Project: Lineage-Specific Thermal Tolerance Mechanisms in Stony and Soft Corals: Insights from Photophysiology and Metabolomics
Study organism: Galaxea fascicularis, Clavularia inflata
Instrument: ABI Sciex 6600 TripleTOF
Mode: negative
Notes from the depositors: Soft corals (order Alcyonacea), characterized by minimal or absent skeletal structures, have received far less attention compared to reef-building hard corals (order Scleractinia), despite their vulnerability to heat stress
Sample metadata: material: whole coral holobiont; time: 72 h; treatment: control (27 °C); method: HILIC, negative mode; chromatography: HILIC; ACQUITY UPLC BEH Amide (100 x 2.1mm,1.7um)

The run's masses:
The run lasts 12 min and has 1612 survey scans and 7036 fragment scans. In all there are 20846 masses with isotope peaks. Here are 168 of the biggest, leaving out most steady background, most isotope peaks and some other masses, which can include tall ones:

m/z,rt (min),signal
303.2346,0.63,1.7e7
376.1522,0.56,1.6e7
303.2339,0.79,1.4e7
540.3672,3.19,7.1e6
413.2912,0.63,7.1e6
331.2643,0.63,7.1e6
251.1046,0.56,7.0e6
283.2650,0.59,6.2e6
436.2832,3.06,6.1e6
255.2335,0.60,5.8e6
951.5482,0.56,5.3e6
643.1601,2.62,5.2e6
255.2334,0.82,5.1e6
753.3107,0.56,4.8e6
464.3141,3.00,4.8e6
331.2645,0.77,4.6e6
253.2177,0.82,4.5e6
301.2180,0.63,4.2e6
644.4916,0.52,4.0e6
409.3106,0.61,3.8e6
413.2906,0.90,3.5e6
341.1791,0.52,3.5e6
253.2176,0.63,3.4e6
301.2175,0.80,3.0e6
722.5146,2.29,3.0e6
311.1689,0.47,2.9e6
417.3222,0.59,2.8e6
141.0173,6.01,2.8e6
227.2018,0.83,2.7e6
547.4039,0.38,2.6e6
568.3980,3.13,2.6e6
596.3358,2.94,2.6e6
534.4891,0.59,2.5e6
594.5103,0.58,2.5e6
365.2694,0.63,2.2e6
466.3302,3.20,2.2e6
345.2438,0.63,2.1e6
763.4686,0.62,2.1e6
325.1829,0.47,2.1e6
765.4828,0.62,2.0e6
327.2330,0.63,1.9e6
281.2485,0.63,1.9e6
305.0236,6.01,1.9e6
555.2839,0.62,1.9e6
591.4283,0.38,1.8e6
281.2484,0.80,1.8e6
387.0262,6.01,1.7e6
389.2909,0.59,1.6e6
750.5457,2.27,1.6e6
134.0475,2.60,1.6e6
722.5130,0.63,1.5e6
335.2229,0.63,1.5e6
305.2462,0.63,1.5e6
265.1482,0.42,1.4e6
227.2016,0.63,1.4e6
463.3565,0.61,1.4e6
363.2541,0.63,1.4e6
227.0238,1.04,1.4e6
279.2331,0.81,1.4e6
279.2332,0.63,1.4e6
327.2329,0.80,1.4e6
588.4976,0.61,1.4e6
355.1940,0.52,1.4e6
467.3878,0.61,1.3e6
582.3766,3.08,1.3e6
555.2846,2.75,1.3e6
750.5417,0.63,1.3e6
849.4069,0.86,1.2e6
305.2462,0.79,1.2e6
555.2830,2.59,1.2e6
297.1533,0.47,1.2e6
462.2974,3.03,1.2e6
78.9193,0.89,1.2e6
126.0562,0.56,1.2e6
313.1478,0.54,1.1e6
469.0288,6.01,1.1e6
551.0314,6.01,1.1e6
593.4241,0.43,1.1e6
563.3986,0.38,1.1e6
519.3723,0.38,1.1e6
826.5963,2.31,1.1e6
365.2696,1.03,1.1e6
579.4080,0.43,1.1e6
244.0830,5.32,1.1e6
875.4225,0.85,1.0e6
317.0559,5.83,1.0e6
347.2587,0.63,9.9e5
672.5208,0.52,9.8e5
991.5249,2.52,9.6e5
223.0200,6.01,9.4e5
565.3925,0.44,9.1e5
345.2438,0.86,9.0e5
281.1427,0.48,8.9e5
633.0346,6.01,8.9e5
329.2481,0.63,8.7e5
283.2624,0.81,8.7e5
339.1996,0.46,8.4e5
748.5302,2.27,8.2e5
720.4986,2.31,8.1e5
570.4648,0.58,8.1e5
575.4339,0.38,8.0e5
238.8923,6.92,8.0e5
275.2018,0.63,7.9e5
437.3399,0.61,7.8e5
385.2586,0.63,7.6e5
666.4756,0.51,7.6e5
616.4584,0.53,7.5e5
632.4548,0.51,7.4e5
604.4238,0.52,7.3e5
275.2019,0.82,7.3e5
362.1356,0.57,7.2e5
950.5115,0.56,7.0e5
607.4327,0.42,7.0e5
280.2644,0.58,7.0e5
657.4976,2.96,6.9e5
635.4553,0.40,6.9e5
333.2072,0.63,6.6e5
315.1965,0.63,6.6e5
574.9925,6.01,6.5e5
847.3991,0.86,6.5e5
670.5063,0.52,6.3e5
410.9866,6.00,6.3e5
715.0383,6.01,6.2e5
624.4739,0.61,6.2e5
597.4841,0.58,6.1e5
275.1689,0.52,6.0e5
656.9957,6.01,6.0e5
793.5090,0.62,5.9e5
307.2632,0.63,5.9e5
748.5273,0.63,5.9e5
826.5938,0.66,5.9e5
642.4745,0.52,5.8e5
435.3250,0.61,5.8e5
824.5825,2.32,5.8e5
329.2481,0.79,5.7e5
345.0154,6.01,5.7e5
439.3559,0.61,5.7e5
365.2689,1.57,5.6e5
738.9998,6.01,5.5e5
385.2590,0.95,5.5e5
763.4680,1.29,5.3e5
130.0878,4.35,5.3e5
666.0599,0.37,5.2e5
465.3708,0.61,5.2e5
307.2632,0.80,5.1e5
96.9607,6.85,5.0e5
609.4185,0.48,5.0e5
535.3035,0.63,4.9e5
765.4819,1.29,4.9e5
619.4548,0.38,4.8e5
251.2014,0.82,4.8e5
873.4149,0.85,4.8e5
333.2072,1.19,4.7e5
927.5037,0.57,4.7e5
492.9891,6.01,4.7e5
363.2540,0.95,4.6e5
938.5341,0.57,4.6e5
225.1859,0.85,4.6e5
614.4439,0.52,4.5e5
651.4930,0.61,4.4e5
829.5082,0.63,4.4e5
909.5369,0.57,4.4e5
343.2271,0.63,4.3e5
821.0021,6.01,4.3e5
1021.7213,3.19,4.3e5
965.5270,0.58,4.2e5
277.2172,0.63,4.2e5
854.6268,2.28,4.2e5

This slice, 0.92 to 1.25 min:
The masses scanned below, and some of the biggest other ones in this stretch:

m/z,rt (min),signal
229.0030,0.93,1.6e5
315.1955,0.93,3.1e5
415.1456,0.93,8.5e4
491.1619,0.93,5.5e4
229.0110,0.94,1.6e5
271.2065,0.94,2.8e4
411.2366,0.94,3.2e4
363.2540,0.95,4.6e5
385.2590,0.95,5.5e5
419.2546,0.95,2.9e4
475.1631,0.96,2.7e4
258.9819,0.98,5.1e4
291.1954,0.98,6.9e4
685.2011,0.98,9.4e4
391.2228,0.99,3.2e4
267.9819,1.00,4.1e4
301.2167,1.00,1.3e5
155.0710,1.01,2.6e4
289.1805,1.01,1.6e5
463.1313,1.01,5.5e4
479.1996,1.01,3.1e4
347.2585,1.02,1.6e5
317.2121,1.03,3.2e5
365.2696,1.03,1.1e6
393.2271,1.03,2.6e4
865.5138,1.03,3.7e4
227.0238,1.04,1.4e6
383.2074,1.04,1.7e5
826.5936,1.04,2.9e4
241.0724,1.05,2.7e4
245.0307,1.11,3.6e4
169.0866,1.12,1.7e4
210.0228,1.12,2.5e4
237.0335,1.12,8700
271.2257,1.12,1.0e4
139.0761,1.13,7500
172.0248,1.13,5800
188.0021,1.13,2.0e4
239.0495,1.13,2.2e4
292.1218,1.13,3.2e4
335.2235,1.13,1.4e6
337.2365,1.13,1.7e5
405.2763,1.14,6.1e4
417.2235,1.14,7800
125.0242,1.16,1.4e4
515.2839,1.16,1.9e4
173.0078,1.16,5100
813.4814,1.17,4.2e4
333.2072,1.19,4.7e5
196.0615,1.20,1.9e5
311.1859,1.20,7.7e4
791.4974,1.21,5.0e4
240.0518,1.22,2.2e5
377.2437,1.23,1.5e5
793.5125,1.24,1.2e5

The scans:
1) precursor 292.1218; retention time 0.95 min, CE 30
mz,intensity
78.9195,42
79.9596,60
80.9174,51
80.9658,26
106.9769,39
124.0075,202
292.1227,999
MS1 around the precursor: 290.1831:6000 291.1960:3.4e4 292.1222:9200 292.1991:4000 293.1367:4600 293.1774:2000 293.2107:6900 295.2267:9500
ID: Tentative composition C12H22NO5S-. This scan alone may not settle the call.
Peak assignments: 124.0075 C2H6NO3S-; 292.1227 C12H22NO5S- (precursor)

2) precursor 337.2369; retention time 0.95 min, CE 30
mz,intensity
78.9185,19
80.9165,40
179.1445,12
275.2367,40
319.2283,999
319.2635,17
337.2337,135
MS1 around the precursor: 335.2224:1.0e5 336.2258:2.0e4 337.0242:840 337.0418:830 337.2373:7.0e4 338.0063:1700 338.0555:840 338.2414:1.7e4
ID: C20H33O4-; most likely C20H34O4 as [M-H]-. No structure assigned.
Peak assignments: 319.2283 C20H31O3- (H2O lost)

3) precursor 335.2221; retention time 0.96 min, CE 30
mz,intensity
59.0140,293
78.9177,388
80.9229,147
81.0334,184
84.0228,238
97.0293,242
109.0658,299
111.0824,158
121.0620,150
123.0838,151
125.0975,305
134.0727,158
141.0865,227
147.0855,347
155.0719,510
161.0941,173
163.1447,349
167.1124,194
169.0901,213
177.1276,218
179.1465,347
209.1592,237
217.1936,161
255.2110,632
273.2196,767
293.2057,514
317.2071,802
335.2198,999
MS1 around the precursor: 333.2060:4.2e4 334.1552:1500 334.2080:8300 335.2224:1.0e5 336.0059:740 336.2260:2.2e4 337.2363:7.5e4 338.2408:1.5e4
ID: Fragments with one fitting formula: 163.1447 C7H19N2O2-, 155.0719 C8H11O3-, 125.0975 C8H13O-, 59.0140 C2H3O2-. Formula: undetermined. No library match.

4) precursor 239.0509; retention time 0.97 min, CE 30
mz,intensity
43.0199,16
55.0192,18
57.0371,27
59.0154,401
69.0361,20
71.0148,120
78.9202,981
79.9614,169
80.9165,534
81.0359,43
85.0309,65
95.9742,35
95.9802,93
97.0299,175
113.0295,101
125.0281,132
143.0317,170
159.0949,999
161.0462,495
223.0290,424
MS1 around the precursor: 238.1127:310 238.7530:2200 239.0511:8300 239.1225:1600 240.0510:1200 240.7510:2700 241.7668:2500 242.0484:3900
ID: Neutral losses: SO3 to 159.0949. Fragments with one fitting formula: 97.0299 C5H5O2-. Formula: undetermined. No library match.

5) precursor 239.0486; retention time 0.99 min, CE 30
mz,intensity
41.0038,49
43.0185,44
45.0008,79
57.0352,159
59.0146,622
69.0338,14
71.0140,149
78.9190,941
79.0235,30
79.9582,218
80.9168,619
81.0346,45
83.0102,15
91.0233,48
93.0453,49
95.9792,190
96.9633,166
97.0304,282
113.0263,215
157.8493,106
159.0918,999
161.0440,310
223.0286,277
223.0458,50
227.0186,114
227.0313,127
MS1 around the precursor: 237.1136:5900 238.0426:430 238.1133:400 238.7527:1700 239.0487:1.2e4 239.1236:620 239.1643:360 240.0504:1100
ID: [M-H]- of C10H12N2O3S, probably 2-(1H-indol-3-yl)ethylsulfamic acid, O=S(=O)(O)NCCc1c[nH]c2ccccc12. Likely class: Indoles and derivatives.
Structure candidates for C10H12N2O3S [M-H]-, most likely first: 2-(1H-indol-3-yl)ethylsulfamic acid, O=S(=O)(O)NCCc1c[nH]c2ccccc12: 0.72; something else: 0.28
Peak assignments: 41.0038 C2HO-; 43.0185 C2H3O-; 57.0352 C3H5O-; 59.0146 C2H3O2-; 71.0140 C3H3O2-; 81.0346 C5H5O-; 93.0453 C5H5N2-; 95.9792 C3N2S-•; 97.0304 C5H5O2-; 159.0918 C10H11N2- (*NCCc1c[nH]c2ccccc12)

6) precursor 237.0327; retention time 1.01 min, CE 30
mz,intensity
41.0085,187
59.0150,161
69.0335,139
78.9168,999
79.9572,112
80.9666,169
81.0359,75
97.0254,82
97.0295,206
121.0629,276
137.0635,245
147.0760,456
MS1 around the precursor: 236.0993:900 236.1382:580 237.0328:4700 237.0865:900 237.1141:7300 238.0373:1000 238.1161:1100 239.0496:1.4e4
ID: Reads as inorganic or metal-containing ion. This scan alone may not settle the call. The spectrum may be mixed.

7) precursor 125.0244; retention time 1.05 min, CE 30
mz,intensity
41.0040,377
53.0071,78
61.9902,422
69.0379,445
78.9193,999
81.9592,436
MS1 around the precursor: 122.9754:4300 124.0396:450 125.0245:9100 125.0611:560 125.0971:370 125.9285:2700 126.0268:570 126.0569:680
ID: Ion formula C6H5O3-; adduct and structure open. This scan alone may not settle the call. Much of the strong signal is not assigned to this ion.

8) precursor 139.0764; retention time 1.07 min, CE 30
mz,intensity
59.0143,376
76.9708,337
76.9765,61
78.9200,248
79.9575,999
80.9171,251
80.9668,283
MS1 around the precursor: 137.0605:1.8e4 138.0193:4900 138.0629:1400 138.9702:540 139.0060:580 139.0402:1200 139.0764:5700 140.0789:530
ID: C8H11O2-; most likely C8H12O2 as [M-H]-. No structure assigned. Much of the strong signal is not assigned to this ion.

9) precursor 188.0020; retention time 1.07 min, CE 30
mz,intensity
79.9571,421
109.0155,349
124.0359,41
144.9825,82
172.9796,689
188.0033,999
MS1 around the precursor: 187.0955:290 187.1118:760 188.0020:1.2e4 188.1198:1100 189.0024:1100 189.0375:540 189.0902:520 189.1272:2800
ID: C6H6NO4S-; most likely C6H7NO4S as [M-H]-. No structure assigned.
Structure candidates for C6H7NO4S [M-H]-, most likely first: 5-methoxypyridine-3-sulfonic acid, COc1cncc(S(=O)(=O)O)c1: 0.22; 6-methoxypyridine-3-sulfonic acid, COc1ccc(S(=O)(=O)O)cn1: 0.17; something else: 0.61
Peak assignments: 172.9796 C5H3NO4S-•; 188.0033 C6H6NO4S- (precursor)

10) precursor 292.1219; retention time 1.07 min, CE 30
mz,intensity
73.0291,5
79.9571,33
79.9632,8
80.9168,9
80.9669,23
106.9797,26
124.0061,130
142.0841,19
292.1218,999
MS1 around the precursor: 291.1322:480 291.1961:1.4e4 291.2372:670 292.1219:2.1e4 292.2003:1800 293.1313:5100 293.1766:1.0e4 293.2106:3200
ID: Tentative composition C12H22NO5S-. This scan alone may not settle the call.

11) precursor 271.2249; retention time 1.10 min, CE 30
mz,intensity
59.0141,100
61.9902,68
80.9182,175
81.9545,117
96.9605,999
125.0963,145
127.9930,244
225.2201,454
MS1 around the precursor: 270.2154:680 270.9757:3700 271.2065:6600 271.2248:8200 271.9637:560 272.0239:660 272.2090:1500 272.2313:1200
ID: Neutral losses: CH2O2 to 225.2201. Fragments with one fitting formula: 59.0141 C2H3O2-. Formula: undetermined. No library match. The spectrum may be mixed.

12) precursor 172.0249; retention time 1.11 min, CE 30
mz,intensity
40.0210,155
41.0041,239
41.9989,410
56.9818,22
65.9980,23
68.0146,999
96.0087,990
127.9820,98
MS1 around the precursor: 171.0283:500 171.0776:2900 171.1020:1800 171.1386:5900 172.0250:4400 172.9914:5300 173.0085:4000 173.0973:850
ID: C6H6NO5-; most likely C6H7NO5 as [M-H]-. No structure assigned.
Structure candidates for C6H7NO5 [M-H]-, most likely first: [(Z)-4-methoxy-4-oxobut-2-enoyl]carbamic acid, COC(=O)C=CC(=O)NC(=O)O: 0.07; 4-(methoxycarbonylamino)-4-oxobut-2-enoic acid, COC(=O)NC(=O)C=CC(=O)O: 0.05; something else: 0.88
Peak assignments: 41.0041 C2HO-; 41.9989 CNO-; 68.0146 C3H2NO-; 96.0087 C4H2NO2- (C2H4O3 lost)

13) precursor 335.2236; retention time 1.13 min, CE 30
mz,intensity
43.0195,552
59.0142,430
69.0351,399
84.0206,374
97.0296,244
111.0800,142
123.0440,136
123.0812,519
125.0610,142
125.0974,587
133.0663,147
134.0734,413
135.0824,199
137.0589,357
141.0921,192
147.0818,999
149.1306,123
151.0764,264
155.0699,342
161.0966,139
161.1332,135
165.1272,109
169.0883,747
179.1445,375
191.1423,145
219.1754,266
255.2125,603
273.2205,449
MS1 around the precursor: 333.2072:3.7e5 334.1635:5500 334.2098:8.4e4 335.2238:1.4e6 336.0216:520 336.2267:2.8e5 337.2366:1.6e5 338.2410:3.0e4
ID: C20H31O4-; most likely C20H32O4 as [M-H]-. No structure assigned.
Peak assignments: 43.0195 C2H3O-; 59.0142 C2H3O2-; 69.0351 C4H5O-; 97.0296 C5H5O2-; 123.0812 C8H11O-; 125.0610 C7H9O2-; 125.0974 C8H13O-; 133.0663 C9H9O-; 134.0734 C9H10O-•; 135.0824 C9H11O-; 141.0921 C8H13O2-; 147.0818 C10H11O-; 151.0764 C9H11O2-; 161.0966 C11H13O-; 161.1332 C12H17-; 179.1445 C12H19O-; 219.1754 C15H23O-; 255.2125 C19H27- (CH4O4 lost)

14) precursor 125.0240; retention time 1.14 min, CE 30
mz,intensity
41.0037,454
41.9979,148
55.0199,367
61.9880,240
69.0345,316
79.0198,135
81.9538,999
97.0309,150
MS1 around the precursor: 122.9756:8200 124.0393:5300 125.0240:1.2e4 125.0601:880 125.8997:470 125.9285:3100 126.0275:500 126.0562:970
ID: Ion formula C6H5O3-; adduct and structure open. This scan alone may not settle the call.

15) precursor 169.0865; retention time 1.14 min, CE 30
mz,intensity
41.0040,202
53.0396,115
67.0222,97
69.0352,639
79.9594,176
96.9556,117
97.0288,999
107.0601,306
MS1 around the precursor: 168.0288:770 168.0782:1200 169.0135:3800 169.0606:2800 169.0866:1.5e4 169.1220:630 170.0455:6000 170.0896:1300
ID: Ion formula C9H13O3-; adduct and structure open.
Peak assignments: 41.0040 C2HO-; 53.0396 C4H5-; 69.0352 C4H5O-; 97.0288 C5H5O2- (C4H8O lost)

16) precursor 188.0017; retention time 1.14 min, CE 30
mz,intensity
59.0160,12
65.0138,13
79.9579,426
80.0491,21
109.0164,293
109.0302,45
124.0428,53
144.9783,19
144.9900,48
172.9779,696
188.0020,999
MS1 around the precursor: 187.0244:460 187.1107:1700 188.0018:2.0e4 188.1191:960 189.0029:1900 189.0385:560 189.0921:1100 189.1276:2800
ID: C6H6NO4S-; most likely C6H7NO4S as [M-H]-. No structure assigned.
Structure candidates for C6H7NO4S [M-H]-, most likely first: 5-methoxypyridine-3-sulfonic acid, COc1cncc(S(=O)(=O)O)c1: 0.22; 6-methoxypyridine-3-sulfonic acid, COc1ccc(S(=O)(=O)O)cn1: 0.17; something else: 0.61
Peak assignments: 109.0164 C5H3NO2-•; 109.0302 C6H5O2- (HNO2S lost); 172.9779 C5H3NO4S-•; 188.0020 C6H6NO4S- (precursor)

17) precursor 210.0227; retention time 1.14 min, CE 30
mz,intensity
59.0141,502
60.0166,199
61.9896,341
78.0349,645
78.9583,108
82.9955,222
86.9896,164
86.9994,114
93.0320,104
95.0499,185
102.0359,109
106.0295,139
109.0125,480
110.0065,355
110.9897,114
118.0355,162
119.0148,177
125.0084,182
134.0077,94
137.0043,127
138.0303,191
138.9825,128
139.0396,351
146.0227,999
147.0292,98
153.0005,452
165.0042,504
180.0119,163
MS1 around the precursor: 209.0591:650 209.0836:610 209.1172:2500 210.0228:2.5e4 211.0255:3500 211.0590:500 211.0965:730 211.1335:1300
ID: Neutral losses: CH2O to 180.0119. Fragments with one fitting formula: 138.0303 C5H4N3O2-, 78.0349 C5H4N-, 59.0141 C2H3O2-. Formula: undetermined. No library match.

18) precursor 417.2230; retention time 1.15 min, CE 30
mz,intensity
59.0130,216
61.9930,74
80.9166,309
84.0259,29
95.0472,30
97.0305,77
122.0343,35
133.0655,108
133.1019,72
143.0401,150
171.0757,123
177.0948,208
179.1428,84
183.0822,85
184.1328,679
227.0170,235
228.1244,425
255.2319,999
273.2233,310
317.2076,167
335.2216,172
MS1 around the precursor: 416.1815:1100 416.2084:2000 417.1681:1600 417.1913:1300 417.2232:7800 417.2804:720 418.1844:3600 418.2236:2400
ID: Fragments with one fitting formula: 133.1019 C10H13-, 59.0130 C2H3O2-. Formula: undetermined. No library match.

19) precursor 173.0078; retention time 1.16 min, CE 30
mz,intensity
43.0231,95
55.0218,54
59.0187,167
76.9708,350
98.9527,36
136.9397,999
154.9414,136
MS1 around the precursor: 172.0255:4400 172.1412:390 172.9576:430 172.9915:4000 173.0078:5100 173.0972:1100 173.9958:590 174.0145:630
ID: Reads as inorganic or metal-containing ion. The spectrum may be mixed.

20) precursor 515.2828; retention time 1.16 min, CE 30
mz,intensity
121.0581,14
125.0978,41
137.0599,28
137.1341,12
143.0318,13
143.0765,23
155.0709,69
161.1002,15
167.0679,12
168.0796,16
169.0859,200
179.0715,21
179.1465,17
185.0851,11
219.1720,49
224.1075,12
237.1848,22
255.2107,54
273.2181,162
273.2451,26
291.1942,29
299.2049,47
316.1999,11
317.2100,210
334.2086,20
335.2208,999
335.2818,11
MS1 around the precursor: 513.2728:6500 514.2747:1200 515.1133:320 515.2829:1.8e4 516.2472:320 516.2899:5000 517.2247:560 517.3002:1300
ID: Neutral losses: C6H12O6 to 335.2208. Formula candidates: C24H44N4O4PS- 0.36. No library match.

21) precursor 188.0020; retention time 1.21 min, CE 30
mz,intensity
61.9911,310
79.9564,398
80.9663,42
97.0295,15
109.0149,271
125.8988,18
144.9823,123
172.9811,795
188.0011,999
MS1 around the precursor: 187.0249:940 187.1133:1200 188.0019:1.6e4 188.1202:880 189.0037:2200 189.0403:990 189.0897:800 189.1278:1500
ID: Tentative composition C6H6NO4S-. This scan alone may not settle the call. Much of the strong signal is not assigned to this ion.

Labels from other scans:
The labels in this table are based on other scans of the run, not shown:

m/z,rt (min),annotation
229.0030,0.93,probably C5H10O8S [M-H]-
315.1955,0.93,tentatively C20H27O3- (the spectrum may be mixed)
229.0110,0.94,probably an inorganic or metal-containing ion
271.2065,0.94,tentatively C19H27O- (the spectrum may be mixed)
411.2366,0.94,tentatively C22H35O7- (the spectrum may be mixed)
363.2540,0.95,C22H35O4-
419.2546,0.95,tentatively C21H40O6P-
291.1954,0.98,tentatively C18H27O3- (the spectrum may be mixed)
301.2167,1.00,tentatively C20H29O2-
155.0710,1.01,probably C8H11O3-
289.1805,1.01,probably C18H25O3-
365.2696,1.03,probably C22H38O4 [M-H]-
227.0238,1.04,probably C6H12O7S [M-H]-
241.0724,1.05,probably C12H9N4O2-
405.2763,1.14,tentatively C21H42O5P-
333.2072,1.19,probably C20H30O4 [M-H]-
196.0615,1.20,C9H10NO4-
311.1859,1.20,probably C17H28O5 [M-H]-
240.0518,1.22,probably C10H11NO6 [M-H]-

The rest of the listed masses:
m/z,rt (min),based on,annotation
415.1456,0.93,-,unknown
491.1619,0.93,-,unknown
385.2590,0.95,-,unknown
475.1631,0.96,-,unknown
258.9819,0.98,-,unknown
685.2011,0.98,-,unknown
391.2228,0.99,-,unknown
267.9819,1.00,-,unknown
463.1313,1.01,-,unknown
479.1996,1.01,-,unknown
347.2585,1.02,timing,probably [M-H-H2O]- of the molecule that gives 365.2696 (C22H38O4)
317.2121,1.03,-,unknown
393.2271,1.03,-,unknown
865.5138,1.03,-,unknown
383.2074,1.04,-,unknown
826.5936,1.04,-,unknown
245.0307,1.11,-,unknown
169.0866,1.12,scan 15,C9H13O3-
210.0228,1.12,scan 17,unknown
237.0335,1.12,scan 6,probably an inorganic or metal-containing ion
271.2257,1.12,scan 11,unknown
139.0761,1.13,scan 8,probably C8H12O2 [M-H]- (the spectrum may be mixed)
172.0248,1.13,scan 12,probably C6H7NO5 [M-H]-
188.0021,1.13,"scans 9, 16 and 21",probably C6H7NO4S [M-H]-
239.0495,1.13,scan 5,"likely 2-(1H-indol-3-yl)ethylsulfamic acid, C10H12N2O3S [M-H]-"
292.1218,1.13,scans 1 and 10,tentatively C12H22NO5S-
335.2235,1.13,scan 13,probably C20H32O4 [M-H]-
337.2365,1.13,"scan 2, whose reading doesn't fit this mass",unknown
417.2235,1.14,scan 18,unknown
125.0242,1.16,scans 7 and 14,probably C6H5O3- (the spectrum may be mixed)
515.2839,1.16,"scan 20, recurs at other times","unknown (perhaps background, or a peak's tail)"
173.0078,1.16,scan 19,probably an inorganic or metal-containing ion
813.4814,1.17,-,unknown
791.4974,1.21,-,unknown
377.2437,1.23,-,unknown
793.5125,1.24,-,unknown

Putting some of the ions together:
- At 1.03 min, 2 masses probably come from one molecule, C22H38O4: 365.2696 [M-H]- and 347.2585 [M-H-H2O]-.